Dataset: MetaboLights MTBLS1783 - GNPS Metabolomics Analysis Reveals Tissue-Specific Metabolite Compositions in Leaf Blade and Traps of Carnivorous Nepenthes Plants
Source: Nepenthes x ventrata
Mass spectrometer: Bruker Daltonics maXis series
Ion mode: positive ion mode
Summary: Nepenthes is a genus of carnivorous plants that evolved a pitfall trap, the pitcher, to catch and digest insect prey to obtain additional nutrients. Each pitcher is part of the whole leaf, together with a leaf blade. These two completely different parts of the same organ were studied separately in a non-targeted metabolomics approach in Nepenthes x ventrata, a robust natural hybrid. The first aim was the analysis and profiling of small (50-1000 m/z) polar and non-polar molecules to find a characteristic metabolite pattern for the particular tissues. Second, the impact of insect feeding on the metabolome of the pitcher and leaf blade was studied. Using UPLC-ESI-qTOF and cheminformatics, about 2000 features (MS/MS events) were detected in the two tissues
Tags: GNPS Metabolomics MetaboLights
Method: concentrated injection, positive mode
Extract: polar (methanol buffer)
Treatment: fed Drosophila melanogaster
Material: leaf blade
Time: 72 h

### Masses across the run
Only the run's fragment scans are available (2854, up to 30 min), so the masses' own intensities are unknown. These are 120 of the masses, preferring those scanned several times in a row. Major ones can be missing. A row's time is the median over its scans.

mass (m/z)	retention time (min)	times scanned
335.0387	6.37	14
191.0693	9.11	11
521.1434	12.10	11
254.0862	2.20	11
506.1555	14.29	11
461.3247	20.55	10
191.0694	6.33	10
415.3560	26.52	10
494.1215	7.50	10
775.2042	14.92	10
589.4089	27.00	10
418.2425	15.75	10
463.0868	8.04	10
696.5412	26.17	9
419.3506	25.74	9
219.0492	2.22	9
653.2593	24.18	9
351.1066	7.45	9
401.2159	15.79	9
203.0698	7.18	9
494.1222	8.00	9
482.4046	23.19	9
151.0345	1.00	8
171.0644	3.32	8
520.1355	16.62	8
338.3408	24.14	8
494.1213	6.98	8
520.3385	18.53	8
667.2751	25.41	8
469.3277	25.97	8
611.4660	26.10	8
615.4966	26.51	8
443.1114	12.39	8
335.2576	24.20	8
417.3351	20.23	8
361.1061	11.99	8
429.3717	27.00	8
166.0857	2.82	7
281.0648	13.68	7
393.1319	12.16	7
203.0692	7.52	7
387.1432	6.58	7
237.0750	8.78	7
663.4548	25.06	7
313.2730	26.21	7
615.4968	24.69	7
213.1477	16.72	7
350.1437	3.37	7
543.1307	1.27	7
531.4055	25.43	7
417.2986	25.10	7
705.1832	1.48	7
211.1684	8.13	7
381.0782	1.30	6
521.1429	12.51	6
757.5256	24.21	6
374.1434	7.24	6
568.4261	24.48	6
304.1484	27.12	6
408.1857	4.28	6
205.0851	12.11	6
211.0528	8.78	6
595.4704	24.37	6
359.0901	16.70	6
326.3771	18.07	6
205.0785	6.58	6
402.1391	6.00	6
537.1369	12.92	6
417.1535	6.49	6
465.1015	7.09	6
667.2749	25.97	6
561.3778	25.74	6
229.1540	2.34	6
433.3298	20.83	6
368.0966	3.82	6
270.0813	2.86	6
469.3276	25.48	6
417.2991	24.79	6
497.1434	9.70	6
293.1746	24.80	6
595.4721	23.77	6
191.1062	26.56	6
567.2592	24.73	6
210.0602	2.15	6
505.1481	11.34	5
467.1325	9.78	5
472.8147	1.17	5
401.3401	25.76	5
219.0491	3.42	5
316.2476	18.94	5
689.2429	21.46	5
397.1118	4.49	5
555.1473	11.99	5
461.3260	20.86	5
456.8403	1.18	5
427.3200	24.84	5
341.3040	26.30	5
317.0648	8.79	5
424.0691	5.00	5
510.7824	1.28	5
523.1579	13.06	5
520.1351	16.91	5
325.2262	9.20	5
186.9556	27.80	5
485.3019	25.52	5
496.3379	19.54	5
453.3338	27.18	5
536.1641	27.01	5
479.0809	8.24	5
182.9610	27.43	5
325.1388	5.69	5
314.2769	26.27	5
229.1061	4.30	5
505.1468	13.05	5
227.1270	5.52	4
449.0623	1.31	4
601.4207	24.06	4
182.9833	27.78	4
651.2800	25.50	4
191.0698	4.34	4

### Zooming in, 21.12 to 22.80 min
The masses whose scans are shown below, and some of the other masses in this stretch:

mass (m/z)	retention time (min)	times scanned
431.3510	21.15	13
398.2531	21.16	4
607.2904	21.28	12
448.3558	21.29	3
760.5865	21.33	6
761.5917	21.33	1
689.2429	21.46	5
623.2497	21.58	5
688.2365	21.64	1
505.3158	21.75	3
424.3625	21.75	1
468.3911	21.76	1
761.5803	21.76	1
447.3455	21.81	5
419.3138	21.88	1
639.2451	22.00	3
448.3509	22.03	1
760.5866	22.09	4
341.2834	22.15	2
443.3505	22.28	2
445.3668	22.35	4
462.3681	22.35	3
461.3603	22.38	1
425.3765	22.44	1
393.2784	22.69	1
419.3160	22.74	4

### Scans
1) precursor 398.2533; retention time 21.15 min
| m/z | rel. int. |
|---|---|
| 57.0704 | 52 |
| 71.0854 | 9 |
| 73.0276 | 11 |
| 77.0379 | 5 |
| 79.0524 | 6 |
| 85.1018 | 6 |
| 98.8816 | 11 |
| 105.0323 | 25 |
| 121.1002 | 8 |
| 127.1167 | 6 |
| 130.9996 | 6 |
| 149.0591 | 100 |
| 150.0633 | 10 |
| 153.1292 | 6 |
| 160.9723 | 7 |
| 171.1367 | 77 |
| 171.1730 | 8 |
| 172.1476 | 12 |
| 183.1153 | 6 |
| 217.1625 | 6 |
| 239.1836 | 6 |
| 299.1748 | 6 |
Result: Ion C21H36NO6+, likely [M+NH4]+ of C21H32O6; structure open.
Assigned peaks: 171.1730: C11H23O+; 171.1367: C10H19O2+; 149.0591: C9H9O2+; 121.1002: C9H13+; 105.0323: C7H5O+; 85.1018: C6H13+; 77.0379: C6H5+; 73.0276: C3H5O2+; 71.0854: C5H11+; 57.0704: C4H9+
Candidates for C21H32O6 [M+NH4]+, with the chance of each: 2-[2-[2-(2-ethylhexanoyloxy)ethoxy]ethoxy]ethyl benzoate, CCCCC(CC)C(=O)OCCOCCOCCOC(=O)c1ccccc1 0.47; not listed 0.53

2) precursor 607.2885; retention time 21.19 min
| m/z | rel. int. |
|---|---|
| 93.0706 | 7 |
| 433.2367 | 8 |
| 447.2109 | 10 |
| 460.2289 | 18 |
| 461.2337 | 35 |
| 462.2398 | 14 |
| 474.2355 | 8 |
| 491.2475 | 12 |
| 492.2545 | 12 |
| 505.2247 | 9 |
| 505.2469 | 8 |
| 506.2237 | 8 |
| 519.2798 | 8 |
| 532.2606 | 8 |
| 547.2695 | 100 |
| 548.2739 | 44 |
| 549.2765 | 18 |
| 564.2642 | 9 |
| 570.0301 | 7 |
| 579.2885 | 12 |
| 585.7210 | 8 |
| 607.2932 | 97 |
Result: Best ion formula, uncertain: C36H39N4O5+. This scan alone may not settle the call.
Assigned peaks: 607.2932: C36H39N4O5+ precursor; 547.2695: C34H35N4O3+ (C2H4O2 lost); 532.2606: C34H34N3O3+ (C2H5NO2 lost); 506.2237: C35H28N3O+; 505.2469: C33H33N2O3+; 505.2247: C31H29N4O3+; 492.2545: C33H34NO3+; 474.2355: C28H32N3O4+; 461.2337: C30H29N4O+; 460.2289: C32H30NO2+; 93.0706: C7H9+

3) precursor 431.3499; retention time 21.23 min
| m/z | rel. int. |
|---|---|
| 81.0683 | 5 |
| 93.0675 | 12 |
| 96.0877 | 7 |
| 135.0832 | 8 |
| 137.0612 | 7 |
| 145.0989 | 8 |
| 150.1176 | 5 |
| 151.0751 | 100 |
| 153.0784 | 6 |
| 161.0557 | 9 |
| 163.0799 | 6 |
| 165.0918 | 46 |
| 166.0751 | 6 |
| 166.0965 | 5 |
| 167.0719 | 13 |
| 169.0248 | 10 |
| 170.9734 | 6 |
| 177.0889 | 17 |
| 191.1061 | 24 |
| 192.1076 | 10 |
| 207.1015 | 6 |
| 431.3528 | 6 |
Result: Best ion formula, uncertain: C28H47O3+.
Assigned peaks: 431.3528: C28H47O3+ precursor; 207.1015: C12H15O3+; 191.1061: C12H15O2+; 151.0751: C9H11O2+

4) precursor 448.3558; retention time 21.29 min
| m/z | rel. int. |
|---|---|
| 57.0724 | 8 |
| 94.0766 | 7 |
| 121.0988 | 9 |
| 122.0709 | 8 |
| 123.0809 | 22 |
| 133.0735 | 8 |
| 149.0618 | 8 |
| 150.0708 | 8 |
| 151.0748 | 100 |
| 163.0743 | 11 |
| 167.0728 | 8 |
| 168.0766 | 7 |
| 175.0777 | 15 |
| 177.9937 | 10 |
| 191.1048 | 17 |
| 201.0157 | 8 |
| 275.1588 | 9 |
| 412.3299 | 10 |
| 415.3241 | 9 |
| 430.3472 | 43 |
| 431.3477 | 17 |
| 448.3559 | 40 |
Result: Losses from the precursor: H2O to 430.3472. Fragments with one fitting formula: 123.0809 C8H11O+, 122.0709 C6H8N3+. No formula scored well. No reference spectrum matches.

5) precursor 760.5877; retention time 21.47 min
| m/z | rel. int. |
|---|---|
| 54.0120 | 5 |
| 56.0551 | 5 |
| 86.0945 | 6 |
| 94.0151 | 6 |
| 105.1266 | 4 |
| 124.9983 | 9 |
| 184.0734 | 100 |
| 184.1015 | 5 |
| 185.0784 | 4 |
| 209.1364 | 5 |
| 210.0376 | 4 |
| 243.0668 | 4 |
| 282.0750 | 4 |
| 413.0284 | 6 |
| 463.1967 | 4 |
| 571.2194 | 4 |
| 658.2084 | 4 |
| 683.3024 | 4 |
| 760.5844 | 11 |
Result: A weak lead: PC 34:1, C42H82NO8P, [M+H]+. This scan alone may not settle the call.
Assigned peaks: 760.5844: C42H83NO8P+ precursor; 184.0734: C5H15NO4P+

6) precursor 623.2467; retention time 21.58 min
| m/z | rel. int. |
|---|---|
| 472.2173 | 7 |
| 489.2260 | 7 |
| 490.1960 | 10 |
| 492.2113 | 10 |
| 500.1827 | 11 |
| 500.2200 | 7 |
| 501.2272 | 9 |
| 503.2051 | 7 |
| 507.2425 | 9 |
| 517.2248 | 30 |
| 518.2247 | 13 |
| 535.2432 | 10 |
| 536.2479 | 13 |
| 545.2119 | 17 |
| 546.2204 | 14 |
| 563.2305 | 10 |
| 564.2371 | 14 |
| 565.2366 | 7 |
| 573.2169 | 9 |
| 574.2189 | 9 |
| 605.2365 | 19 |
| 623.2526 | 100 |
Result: Best ion formula, uncertain: C35H35N4O7+. Likely class: Tetrapyrroles and derivatives.
Assigned peaks: 623.2526: C35H35N4O7+ precursor; 605.2365: C35H33N4O6+ (H2O lost); 574.2189: C34H30N4O5+•; 563.2305: C33H31N4O5+ (C2H4O2 lost); 546.2204: C30H32N3O7+ (C5H3N lost); 545.2119: C30H31N3O7+•; 518.2247: C29H32N3O6+; 517.2248: C32H29N4O3+; 500.2200: C34H30NO3+; 492.2113: C27H30N3O6+; 490.1960: C27H28N3O6+
Candidates for C35H34N4O7 [M+H]+, with the chance of each: CCC1=C(C)c2cc3nc(cc4[nH]c(c5c6[nH]c(cc1n2)c(C)c6C(=O)OC5=O)C(CCC(=O)OC)C4C)C(C)=C3C=CC(=O)O 0.07; C=Cc1c(C)c2cc3nc(c4c5[nH]c(cc6nc(cc1[nH]2)C(C)(O)C6(O)CC)c(C)c5C(O)=C4C(=O)OC)C(C=CC(=O)O)=C3C (in silico) 0.03; not listed 0.90

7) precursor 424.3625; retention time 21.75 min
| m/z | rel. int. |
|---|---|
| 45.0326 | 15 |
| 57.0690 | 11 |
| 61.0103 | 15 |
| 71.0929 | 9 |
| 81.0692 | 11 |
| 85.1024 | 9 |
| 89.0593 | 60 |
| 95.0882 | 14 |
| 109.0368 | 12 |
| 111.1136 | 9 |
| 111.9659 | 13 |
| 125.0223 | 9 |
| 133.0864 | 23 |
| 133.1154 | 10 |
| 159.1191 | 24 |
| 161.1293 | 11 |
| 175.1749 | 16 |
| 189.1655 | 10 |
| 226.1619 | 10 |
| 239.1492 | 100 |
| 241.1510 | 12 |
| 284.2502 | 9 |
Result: [M+NH4]+ of C22H46O6; probably Laureth-5, CCCCCCCCCCCCOCCOCCOCCOCCOCCO or a near isomer.
Assigned peaks: 239.1492: C10H23O6+; 81.0692: C6H9+; 57.0690: C4H9+; 45.0326: C2H5O+
Candidates for C22H46O6 [M+NH4]+, with the chance of each: Laureth-5, CCCCCCCCCCCCOCCOCCOCCOCCOCCO 0.43; CCCCCCCC(C)CCCOCCOCCOCCOCCOCCO 0.03; not listed 0.54

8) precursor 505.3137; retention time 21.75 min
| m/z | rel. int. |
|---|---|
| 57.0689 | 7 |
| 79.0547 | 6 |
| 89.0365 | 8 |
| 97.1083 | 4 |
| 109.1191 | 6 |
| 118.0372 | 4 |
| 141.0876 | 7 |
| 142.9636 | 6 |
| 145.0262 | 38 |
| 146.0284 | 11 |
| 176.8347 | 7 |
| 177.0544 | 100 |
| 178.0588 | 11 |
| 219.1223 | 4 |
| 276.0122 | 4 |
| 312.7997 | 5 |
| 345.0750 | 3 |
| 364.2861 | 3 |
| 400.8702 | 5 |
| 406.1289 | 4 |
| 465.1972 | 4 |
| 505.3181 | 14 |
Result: Fragments with one fitting formula: 79.0547 C6H7+, 57.0689 C4H9+. No formula scored well. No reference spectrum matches.

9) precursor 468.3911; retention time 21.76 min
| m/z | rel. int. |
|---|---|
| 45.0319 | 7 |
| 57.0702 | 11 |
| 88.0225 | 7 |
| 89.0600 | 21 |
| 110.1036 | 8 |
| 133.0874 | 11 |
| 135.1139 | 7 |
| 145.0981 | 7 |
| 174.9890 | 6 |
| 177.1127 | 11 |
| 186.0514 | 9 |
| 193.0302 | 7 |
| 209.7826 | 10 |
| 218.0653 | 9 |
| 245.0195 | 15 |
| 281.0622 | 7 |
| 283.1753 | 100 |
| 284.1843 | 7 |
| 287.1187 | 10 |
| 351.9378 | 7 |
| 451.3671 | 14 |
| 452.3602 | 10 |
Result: Fragments with one fitting formula: 89.0600 C4H9O2+, 57.0702 C4H9+. No formula scored well. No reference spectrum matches.

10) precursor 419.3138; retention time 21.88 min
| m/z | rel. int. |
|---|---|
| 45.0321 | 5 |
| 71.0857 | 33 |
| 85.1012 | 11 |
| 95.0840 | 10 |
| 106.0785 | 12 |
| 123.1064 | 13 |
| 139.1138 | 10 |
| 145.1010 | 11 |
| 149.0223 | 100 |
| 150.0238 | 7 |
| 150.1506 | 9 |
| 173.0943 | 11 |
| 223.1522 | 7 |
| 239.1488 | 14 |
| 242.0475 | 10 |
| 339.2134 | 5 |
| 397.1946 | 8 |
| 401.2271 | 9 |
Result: Ion C26H43O4+, likely [M+H]+ of C26H42O4; structure open.
Assigned peaks: 149.0223: C8H5O3+; 145.1010: C11H13+; 85.1012: C6H13+; 71.0857: C5H11+
Candidates for C26H42O4 [M+H]+, with the chance of each: Maxacalcitol, C=C1C(=CC=C2CCCC3(C)C2CCC3C(C)OCCC(C)(C)O)CC(O)CC1O 0.19; Diisononyl phthalate, CC(C)CCCCCCOC(=O)c1ccccc1C(=O)OCCCCCCC(C)C 0.06; Octyl decyl phthalate, CCCCCCCCCCOC(=O)c1ccccc1C(=O)OCCCCCCCC 0.04; CC(C)CCCCCCCCCCCOC(=O)c1ccccc1C(=O)OCC(C)C 0.04; not listed 0.67

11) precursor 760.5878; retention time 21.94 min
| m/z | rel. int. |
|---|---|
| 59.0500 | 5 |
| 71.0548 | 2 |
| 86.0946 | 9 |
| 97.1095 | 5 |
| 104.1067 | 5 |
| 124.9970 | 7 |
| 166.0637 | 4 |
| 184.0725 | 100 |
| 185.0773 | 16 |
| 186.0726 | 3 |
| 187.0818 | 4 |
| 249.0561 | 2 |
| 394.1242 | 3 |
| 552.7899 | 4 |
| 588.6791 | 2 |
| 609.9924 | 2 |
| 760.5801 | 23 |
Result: Lipid PC 34:1 (C42H82NO8P, [M+H]+), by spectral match. Only the total of carbons and double bonds is known.
Assigned peaks: 760.5801: C42H83NO8P+ precursor; 184.0725: C5H15NO4P+; 104.1067: C5H14NO+

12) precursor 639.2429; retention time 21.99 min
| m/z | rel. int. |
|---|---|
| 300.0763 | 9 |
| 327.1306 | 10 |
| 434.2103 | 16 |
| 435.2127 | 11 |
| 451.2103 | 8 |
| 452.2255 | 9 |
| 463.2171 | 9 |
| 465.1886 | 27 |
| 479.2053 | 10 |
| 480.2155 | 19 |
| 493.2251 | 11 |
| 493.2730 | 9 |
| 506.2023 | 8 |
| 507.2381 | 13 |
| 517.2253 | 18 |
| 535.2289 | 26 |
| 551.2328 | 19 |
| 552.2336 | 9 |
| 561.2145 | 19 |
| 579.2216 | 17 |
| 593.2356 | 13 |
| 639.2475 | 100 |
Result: Best ion formula, uncertain: C35H35N4O8+.
Assigned peaks: 639.2475: C35H35N4O8+ precursor; 593.2356: C34H33N4O6+ (CH2O2 lost); 579.2216: C33H31N4O6+ (C2H4O2 lost); 561.2145: C33H29N4O5+ (C2H6O3 lost); 506.2023: C28H30N2O7+•; 493.2730: C32H35N3O2+•; 493.2251: C30H29N4O3+; 480.2155: C31H30NO4+; 434.2103: C30H28NO2+; 300.0763: C18H10N3O2+

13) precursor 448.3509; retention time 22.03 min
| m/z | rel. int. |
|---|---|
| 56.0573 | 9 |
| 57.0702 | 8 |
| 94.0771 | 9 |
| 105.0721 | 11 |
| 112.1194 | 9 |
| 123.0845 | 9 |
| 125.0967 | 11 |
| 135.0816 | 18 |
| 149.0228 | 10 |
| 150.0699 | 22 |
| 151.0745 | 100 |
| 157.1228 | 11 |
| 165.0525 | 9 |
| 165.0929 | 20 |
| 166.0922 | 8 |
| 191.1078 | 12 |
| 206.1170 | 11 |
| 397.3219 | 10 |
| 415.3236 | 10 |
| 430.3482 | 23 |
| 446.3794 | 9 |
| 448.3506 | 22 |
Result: Fragments with one fitting formula: 157.1228 C9H17O2+, 125.0967 C8H13O+, 57.0702 C4H9+. No formula scored well. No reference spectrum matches.

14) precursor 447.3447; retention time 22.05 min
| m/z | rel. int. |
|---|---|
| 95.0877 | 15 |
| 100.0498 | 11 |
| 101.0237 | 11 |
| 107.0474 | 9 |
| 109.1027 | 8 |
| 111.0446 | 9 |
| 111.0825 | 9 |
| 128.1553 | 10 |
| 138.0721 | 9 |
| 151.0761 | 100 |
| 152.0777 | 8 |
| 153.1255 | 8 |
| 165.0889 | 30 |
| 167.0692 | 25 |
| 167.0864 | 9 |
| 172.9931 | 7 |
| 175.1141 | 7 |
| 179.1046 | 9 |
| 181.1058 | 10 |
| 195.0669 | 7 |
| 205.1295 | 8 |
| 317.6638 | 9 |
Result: Best ion formula, uncertain: C28H47O4+.

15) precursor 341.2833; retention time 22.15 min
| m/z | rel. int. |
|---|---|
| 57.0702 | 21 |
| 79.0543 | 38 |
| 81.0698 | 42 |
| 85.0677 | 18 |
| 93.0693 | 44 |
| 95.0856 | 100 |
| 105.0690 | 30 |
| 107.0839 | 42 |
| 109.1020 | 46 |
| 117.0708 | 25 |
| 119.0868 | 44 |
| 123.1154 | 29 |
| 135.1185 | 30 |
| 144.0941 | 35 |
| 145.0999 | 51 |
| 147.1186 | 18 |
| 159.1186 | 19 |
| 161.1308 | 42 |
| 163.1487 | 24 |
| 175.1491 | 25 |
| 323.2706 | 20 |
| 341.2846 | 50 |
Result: Composition C24H37O+; not identified further.

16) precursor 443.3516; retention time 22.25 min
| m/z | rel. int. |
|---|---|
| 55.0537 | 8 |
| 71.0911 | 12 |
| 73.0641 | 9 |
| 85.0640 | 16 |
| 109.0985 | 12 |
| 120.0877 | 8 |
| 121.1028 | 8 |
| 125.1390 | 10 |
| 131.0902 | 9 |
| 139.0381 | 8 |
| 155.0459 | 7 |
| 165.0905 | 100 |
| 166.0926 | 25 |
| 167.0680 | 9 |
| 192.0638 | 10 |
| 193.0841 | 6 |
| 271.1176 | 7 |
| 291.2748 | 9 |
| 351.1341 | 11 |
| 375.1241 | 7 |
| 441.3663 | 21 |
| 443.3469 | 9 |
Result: Best ion formula, uncertain: C29H47O3+.
Assigned peaks: 443.3469: C29H47O3+ precursor; 165.0905: C10H13O2+; 139.0381: C7H7O3+; 85.0640: C5H9O+; 73.0641: C4H9O+; 55.0537: C4H7+

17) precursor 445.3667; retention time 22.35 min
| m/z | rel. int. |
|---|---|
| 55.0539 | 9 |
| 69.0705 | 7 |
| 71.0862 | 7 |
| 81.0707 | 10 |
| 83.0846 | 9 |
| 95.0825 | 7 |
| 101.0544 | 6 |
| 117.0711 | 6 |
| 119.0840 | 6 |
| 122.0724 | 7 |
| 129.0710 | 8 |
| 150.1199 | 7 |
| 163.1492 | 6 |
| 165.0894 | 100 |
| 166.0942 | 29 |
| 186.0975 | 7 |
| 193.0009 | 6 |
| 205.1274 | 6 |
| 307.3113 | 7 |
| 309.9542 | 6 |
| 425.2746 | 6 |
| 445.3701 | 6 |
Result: Ion C29H49O3+, likely [M+H]+ of C29H48O3; structure open.

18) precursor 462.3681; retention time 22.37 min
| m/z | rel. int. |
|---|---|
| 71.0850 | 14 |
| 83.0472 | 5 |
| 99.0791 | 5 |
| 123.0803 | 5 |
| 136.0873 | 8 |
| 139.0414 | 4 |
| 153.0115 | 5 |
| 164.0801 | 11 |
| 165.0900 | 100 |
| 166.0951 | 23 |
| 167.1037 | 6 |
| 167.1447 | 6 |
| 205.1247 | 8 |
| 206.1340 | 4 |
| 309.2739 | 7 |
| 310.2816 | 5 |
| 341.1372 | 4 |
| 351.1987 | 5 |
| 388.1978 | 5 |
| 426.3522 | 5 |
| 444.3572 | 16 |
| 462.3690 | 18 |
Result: Losses from the precursor: H2O to 444.3572. Candidate ion formulas, none certain: C27H48N3O3+, score 0.73. The first would be C27H47N3O3 as [M+H]+. If C27H48N3O3+: assigned product ions: 444.3572 C27H46N3O2+, 165.0900 C10H13O2+, 136.0873 C7H10N3+, 123.0803 C8H11O+, 71.0850 C5H11+. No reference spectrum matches.

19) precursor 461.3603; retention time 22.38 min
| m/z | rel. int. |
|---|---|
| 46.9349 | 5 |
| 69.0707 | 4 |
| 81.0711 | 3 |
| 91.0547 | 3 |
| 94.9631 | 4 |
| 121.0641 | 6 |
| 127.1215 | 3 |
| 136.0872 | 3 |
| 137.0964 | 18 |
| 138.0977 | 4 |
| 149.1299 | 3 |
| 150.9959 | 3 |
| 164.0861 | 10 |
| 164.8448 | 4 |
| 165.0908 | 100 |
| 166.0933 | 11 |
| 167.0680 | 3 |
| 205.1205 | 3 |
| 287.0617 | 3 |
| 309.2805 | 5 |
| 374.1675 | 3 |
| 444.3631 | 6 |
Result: Ion C29H49O4+, likely [M+H]+ of C29H48O4; structure open.
Assigned peaks: 165.0908: C10H13O2+; 137.0964: C9H13O+; 121.0641: C8H9O+
Candidates for C29H48O4 [M+H]+, with the chance of each: 13'-carboxy-alpha-tocopherol, Cc1c(C)c2c(c(C)c1O)CCC(C)(CCCC(C)CCCC(C)CCCC(C)C(=O)O)O2 0.43; not listed 0.57

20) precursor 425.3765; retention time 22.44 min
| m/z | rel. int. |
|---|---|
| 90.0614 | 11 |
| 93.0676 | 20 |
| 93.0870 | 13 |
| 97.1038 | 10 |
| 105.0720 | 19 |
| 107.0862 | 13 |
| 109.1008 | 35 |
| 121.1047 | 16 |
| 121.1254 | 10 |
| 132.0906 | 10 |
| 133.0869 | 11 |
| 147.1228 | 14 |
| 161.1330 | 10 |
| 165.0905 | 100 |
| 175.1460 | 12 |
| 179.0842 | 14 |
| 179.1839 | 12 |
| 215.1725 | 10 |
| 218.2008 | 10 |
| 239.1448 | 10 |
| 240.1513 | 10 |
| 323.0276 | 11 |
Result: Best ion formula, uncertain: C30H49O+. Much of the strong signal is not assigned to this ion.

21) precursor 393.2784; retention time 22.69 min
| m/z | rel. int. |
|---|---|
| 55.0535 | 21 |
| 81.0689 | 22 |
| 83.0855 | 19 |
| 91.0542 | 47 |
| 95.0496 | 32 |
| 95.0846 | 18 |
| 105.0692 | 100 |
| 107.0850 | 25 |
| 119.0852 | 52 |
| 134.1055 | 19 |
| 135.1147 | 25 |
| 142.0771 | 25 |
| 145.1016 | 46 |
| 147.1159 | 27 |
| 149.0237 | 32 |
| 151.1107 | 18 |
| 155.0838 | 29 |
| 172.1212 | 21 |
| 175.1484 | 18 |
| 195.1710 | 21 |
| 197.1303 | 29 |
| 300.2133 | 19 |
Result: Best ion formula, uncertain: C27H37O2+.
Assigned peaks: 175.1484: C13H19+; 151.1107: C10H15O+; 147.1159: C11H15+; 145.1016: C11H13+; 142.0771: C11H10+•; 119.0852: C9H11+; 107.0850: C8H11+; 105.0692: C8H9+; 95.0846: C7H11+; 95.0496: C6H7O+; 91.0542: C7H7+; 83.0855: C6H11+; 81.0689: C6H9+; 55.0535: C4H7+

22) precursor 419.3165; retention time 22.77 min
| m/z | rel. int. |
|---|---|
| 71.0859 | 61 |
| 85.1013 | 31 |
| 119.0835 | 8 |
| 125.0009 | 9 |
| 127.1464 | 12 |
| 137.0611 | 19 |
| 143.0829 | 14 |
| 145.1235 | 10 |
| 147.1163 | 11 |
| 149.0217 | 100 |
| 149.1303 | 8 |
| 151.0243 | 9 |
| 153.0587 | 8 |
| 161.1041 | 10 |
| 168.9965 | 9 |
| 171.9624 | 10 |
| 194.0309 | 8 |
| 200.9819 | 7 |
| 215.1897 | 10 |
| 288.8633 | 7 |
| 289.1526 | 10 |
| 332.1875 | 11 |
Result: Best ion formula, uncertain: C26H43O4+. Much of the strong signal is not assigned to this ion.

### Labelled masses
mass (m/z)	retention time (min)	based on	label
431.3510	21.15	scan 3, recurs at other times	tentatively C28H47O3+ (perhaps background, or a peak's tail)
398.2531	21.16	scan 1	probably C21H32O6 [M+NH4]+
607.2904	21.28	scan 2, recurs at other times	tentatively C36H39N4O5+ (perhaps background, or a peak's tail)
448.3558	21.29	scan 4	unknown
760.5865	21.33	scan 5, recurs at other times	tentatively PC 34:1, C42H82NO8P [M+H]+ (perhaps background, or a peak's tail)
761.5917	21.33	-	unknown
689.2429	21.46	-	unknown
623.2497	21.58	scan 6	tentatively C35H35N4O7+
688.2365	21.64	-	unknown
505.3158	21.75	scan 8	unknown
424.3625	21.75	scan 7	likely Laureth-5 or an isomer, C22H46O6 [M+NH4]+, usually a lab contaminant
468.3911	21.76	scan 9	unknown
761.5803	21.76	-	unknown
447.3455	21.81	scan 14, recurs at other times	tentatively C28H47O4+ (perhaps background, or a peak's tail)
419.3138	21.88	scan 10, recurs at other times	probably C26H42O4 [M+H]+ (perhaps background, or a peak's tail)
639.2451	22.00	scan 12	tentatively C35H35N4O8+
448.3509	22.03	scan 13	unknown
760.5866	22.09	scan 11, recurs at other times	putatively PC 34:1, C42H82NO8P [M+H]+ (perhaps background, or a peak's tail)
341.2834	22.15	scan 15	probably C24H37O+
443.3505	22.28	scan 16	tentatively C29H47O3+
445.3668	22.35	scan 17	probably C29H48O3 [M+H]+
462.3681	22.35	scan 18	unknown
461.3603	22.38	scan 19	probably C29H48O4 [M+H]+
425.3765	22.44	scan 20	tentatively C30H49O+ (the spectrum may be mixed)
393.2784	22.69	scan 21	tentatively C27H37O2+
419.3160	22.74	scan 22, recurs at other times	tentatively C26H43O4+ (the spectrum may be mixed) (perhaps background, or a peak's tail)